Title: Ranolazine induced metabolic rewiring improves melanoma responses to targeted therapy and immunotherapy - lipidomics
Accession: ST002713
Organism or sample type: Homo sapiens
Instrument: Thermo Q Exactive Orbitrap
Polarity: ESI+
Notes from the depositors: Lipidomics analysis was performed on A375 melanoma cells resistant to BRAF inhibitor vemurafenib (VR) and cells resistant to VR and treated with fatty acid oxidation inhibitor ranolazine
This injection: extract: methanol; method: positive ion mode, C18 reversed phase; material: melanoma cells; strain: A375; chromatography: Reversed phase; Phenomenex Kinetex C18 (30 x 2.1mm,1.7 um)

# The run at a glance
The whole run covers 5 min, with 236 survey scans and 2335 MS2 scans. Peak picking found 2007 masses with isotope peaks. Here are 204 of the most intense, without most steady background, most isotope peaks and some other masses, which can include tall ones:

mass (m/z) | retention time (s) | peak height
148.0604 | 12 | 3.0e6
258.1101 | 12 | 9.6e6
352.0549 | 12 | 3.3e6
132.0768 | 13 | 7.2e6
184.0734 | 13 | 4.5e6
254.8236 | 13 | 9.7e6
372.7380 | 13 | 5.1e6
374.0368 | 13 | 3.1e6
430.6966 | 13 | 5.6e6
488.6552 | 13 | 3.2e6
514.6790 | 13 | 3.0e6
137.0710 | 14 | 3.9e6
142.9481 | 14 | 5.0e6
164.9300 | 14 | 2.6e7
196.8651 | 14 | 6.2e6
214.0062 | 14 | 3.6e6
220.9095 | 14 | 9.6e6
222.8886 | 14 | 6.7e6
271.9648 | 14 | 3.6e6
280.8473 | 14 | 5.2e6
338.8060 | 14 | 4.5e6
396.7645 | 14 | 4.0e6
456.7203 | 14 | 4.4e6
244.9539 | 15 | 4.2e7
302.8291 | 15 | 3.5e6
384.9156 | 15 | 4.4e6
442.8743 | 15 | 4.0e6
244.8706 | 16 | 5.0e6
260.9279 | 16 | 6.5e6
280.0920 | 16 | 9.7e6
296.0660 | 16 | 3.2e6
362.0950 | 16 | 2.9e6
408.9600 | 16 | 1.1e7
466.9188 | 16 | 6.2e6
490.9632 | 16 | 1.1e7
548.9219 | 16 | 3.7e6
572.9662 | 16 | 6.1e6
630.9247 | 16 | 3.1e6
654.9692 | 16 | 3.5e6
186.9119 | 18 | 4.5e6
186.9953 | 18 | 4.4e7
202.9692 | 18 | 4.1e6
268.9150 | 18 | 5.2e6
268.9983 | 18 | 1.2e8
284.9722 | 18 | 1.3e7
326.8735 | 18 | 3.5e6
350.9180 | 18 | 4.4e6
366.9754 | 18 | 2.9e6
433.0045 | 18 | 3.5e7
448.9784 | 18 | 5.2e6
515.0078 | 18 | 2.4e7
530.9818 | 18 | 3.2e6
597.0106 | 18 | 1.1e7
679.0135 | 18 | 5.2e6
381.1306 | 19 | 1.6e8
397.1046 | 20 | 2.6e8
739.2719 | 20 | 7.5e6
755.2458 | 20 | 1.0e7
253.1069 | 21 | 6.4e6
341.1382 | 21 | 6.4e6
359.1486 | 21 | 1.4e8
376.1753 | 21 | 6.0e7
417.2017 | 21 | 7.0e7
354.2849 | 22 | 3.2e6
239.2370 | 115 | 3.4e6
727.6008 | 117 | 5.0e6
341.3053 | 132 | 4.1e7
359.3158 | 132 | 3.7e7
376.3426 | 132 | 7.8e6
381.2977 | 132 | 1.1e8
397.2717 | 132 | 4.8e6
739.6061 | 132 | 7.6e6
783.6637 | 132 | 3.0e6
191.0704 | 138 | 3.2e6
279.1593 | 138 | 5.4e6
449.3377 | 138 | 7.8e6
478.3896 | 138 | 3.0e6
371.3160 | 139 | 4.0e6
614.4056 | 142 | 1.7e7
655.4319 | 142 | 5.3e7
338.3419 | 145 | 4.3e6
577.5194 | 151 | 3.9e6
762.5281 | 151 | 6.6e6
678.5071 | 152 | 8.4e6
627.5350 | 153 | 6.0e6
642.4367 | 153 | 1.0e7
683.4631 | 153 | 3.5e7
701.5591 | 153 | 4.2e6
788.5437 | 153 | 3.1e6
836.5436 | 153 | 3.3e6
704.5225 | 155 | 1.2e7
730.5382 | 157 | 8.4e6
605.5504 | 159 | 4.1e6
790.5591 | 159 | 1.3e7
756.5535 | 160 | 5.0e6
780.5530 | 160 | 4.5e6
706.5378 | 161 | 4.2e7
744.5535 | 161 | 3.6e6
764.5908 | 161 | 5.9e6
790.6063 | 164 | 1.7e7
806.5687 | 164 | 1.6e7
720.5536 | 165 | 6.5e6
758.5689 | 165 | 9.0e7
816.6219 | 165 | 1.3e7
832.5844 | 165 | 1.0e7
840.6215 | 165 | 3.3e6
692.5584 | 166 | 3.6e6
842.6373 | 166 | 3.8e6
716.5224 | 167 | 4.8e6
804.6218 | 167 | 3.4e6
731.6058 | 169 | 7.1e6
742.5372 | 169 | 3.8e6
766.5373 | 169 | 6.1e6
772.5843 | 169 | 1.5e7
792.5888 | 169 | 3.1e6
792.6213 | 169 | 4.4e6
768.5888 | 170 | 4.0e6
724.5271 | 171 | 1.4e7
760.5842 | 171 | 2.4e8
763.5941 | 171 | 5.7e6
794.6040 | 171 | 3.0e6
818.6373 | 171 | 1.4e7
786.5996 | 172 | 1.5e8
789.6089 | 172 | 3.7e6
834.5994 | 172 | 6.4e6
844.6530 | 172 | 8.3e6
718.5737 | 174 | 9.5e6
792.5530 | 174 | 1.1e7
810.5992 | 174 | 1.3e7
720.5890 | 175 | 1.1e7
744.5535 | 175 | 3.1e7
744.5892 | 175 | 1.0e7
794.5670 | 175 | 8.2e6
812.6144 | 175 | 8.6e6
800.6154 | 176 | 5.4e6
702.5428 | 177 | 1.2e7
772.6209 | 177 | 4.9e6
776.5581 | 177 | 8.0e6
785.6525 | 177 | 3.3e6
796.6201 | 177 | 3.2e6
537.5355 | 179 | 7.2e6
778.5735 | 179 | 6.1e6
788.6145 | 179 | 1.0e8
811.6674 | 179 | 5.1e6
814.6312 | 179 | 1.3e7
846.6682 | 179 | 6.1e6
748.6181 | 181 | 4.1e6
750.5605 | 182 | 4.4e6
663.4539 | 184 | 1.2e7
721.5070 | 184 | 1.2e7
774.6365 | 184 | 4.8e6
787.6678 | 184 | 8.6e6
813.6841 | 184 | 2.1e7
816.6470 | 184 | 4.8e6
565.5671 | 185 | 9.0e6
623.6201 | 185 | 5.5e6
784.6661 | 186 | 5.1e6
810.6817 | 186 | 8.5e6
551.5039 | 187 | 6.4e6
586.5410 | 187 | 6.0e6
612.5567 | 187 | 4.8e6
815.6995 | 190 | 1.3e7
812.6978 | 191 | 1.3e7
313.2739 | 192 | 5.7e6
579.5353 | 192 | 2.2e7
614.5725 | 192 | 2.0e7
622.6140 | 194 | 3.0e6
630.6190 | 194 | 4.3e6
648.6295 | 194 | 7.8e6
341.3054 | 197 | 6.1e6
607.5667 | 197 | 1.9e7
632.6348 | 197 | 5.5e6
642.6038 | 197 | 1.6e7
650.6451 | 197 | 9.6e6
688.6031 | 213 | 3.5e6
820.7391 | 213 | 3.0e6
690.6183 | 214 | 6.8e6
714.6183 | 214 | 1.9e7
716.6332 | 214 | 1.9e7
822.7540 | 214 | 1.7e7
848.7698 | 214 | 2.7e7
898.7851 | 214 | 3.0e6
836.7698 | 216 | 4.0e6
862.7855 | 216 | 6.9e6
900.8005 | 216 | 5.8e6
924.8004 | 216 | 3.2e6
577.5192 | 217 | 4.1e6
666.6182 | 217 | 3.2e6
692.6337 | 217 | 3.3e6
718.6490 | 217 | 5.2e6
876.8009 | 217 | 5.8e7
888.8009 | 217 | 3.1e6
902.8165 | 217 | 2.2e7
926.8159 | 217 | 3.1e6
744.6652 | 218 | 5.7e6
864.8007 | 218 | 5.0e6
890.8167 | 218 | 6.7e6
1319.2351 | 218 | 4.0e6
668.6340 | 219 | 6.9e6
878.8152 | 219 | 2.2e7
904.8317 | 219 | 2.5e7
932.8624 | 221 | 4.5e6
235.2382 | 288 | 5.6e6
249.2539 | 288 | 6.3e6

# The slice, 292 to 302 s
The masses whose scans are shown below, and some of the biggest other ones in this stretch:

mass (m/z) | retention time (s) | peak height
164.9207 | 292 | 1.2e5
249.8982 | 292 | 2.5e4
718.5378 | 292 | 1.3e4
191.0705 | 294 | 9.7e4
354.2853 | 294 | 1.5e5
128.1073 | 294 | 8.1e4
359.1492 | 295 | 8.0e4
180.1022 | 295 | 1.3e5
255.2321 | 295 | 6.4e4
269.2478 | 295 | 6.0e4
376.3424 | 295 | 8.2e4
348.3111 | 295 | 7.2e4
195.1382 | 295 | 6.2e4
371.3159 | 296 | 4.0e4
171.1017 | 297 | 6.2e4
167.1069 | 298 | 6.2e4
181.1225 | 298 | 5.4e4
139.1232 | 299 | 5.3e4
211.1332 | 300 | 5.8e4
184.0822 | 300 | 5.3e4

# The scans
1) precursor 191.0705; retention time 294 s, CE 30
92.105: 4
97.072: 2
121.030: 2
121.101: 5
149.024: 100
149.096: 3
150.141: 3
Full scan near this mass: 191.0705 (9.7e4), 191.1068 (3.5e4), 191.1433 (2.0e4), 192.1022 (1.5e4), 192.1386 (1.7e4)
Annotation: Ion formula C11H11O3+; adduct and structure open. A better scan would help confirm this. Confidence 0.94.
Chance of each structure for C11H12O4 [M+H-H2O]+: 2-propoxycarbonylbenzoic acid, CCCOC(=O)c1ccccc1C(=O)O, p=0.19 | other, p=0.81
Assigned peaks: 149.024: C8H5O3+ loss of C3H6

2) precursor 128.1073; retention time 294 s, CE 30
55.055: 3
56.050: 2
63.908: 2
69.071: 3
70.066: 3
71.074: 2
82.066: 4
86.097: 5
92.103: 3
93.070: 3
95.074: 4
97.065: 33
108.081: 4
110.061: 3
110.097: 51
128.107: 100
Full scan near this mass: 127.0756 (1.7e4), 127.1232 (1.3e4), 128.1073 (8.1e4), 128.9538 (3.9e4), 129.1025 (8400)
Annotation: Ion C7H14NO+, likely [M+H]+ of C7H13NO; structure open. Confidence 0.91.
Chance of each structure for C7H13NO [M+H]+: 5-methyliminohexan-2-one, CN=C(C)CCC(C)=O, p=0.21 | other, p=0.79
Assigned peaks: 55.055: C4H7+ loss of C3H7NO | 69.071: C5H9+ loss of C2H5NO | 70.066: C4H8N+ loss of C3H6O | 82.066: C5H8N+ loss of C2H6O | 86.097: C5H12N+ loss of C2H2O | 93.070: C7H9+ loss of H2O + NH3 | 97.065: C6H9O+ loss of CH5N | 110.097: C7H12N+ loss of H2O | 128.107: precursor

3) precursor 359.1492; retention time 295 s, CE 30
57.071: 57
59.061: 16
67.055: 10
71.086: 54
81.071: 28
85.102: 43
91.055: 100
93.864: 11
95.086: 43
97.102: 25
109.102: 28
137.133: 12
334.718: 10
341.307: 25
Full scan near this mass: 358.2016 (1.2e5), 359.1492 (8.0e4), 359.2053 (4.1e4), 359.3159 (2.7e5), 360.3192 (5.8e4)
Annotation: Ion formula probably C20H23O6+. Another ion of the same compound would help confirm this. Confidence 0.80. The spectrum may be mixed.
Assigned peaks: 57.071: C4H9+ | 67.055: C5H7+ | 71.086: C5H11+ | 81.071: C6H9+ | 85.102: C6H13+ | 91.055: C7H7+ | 95.086: C7H11+ | 97.102: C7H13+ | 109.102: C8H13+ | 137.133: C10H17+

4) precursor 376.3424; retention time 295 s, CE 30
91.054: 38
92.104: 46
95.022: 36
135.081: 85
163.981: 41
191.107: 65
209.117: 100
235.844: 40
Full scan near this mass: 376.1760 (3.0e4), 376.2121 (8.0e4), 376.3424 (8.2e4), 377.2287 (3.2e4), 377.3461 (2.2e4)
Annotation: Ion formula C21H46NO4+; adduct and structure open. Some main peaks are unassigned, so the spectrum may be mixed. The spectrum may be mixed.

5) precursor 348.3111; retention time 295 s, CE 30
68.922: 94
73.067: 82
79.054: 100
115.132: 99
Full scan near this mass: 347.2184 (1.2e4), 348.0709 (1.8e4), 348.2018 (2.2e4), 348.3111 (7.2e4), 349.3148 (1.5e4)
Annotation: Ion formula C19H42NO4+; adduct and structure open. Another ion of the same compound would help confirm this. Some main peaks are unassigned, so the spectrum may be mixed.

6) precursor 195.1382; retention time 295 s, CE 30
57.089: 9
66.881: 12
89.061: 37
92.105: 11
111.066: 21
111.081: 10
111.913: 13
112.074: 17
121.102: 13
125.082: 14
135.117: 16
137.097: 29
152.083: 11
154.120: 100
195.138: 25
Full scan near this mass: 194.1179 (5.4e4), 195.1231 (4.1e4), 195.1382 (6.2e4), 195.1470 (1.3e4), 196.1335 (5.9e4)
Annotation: Ion formula probably C12H19O2+. Some main peaks are unassigned, so the spectrum may be mixed. The spectrum may be mixed.

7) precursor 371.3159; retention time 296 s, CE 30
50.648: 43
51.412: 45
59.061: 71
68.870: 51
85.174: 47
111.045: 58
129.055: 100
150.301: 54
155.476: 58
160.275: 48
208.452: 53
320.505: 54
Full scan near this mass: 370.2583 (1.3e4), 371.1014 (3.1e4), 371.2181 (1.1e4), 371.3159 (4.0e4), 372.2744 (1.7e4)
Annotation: Ion formula probably C22H43O4+. Some main peaks are unassigned, so the spectrum may be mixed. The spectrum may be mixed.

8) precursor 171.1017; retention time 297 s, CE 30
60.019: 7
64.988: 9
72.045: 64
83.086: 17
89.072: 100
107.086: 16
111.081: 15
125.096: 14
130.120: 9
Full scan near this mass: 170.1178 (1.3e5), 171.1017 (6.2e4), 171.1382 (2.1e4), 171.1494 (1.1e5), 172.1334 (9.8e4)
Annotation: Ion formula C9H15O3+; adduct and structure open. Another ion of the same compound would help confirm this. The spectrum may be mixed.

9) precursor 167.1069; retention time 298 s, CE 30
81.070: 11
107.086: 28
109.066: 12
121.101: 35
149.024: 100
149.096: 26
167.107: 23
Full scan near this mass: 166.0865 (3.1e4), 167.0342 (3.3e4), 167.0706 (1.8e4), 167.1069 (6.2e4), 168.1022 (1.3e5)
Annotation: Ion formula C10H15O2+; adduct and structure open. Confidence 1.00. The spectrum may be mixed.
Assigned peaks: 81.070: C6H9+ loss of C4H6O2 | 107.086: C8H11+ loss of C2H4O2 | 109.066: C7H9O+ loss of C3H6O | 121.101: C9H13+ loss of CH2O2 | 149.096: C10H13O+ loss of H2O | 167.107: precursor

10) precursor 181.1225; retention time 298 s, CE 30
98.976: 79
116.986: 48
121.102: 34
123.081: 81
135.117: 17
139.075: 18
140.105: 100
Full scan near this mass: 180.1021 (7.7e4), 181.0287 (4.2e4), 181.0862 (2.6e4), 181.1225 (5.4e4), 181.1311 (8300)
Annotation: Ion C11H17O2+, likely [M+H]+ of C11H16O2; structure open. Some main peaks are unassigned, so the spectrum may be mixed. The spectrum may be mixed.

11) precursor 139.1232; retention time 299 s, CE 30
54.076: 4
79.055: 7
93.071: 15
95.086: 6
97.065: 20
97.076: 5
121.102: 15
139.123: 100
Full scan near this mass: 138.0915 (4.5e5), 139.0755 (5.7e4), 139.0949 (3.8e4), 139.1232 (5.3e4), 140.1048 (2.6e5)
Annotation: Ion formula probably C8H15N2+. The spectrum may be mixed.

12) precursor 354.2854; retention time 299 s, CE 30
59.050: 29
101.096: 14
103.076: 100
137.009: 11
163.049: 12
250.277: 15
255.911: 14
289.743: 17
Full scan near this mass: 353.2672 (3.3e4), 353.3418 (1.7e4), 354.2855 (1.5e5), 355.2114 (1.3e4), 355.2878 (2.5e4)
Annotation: Ion C17H40NO6+, likely [M+NH4]+ of C17H36O6; structure open. Confidence 0.87.
Chance of each structure for C17H36O6 [M+NH4]+: CCCCOCCOCCOCOCCOCCOCCCC, p=0.23 | other, p=0.77
Assigned peaks: 59.050: C3H7O+ | 101.096: C6H13O+ | 103.076: C5H11O2+

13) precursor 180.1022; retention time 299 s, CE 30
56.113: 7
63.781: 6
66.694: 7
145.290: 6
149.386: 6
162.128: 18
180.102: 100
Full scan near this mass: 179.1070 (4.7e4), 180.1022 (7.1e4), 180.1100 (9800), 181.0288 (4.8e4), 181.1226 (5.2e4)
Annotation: Ion formula C10H14NO2+; adduct and structure open. A better scan would help confirm this.

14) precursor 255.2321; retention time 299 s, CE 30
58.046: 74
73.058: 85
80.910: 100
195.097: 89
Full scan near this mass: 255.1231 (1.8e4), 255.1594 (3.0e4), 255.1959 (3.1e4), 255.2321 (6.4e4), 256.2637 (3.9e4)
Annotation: Ion formula probably C16H31O2+. Some main peaks are unassigned, so the spectrum may be mixed. The spectrum may be mixed.

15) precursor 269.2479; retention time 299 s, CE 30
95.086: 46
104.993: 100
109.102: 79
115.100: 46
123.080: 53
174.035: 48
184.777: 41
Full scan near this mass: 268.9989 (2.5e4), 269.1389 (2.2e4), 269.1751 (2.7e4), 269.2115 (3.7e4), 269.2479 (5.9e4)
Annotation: Ion formula C17H33O2+; adduct and structure open. A better scan would help confirm this. Some main peaks are unassigned, so the spectrum may be mixed. The spectrum may be mixed.

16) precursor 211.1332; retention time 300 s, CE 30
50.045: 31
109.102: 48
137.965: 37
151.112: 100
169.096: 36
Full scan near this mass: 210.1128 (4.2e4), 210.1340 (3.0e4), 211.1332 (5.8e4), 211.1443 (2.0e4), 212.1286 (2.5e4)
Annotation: Ion formula probably C12H19O3+. The spectrum may be mixed.

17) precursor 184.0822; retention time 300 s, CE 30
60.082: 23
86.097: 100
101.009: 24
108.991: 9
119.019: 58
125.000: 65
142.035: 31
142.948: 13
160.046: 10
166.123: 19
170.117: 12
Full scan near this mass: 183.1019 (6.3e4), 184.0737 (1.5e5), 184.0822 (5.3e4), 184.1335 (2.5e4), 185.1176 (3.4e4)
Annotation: Precursor loses C3H6 to 142.035. The spectrum may be mixed.

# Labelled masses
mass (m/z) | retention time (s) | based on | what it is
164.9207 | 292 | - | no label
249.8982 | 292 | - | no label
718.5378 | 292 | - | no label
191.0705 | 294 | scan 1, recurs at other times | probably C11H11O3+ (perhaps background, or a peak's tail)
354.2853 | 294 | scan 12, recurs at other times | probably C17H36O6 [M+NH4]+ (perhaps background, or a peak's tail)
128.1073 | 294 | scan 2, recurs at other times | probably C7H13NO [M+H]+ (perhaps background, or a peak's tail)
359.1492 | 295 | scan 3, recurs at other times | tentatively C20H23O6+ (the spectrum may be mixed) (perhaps background, or a peak's tail)
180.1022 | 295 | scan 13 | probably C10H14NO2+
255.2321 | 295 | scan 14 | tentatively C16H31O2+ (the spectrum may be mixed)
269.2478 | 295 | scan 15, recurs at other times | probably C17H33O2+ (the spectrum may be mixed) (perhaps background, or a peak's tail)
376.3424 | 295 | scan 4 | probably C21H46NO4+ (the spectrum may be mixed)
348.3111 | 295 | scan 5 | probably C19H42NO4+ (the spectrum may be mixed)
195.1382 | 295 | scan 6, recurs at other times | tentatively C12H19O2+ (the spectrum may be mixed) (perhaps background, or a peak's tail)
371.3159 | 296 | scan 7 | tentatively C22H43O4+ (the spectrum may be mixed)
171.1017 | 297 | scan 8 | probably C9H15O3+ (the spectrum may be mixed)
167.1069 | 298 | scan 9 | C10H15O2+ (the spectrum may be mixed)
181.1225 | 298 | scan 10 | probably C11H16O2 [M+H]+ (the spectrum may be mixed)
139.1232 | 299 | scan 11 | tentatively C8H15N2+ (the spectrum may be mixed)
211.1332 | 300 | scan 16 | tentatively C12H19O3+ (the spectrum may be mixed)
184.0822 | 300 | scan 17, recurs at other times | no label (perhaps background, or a peak's tail)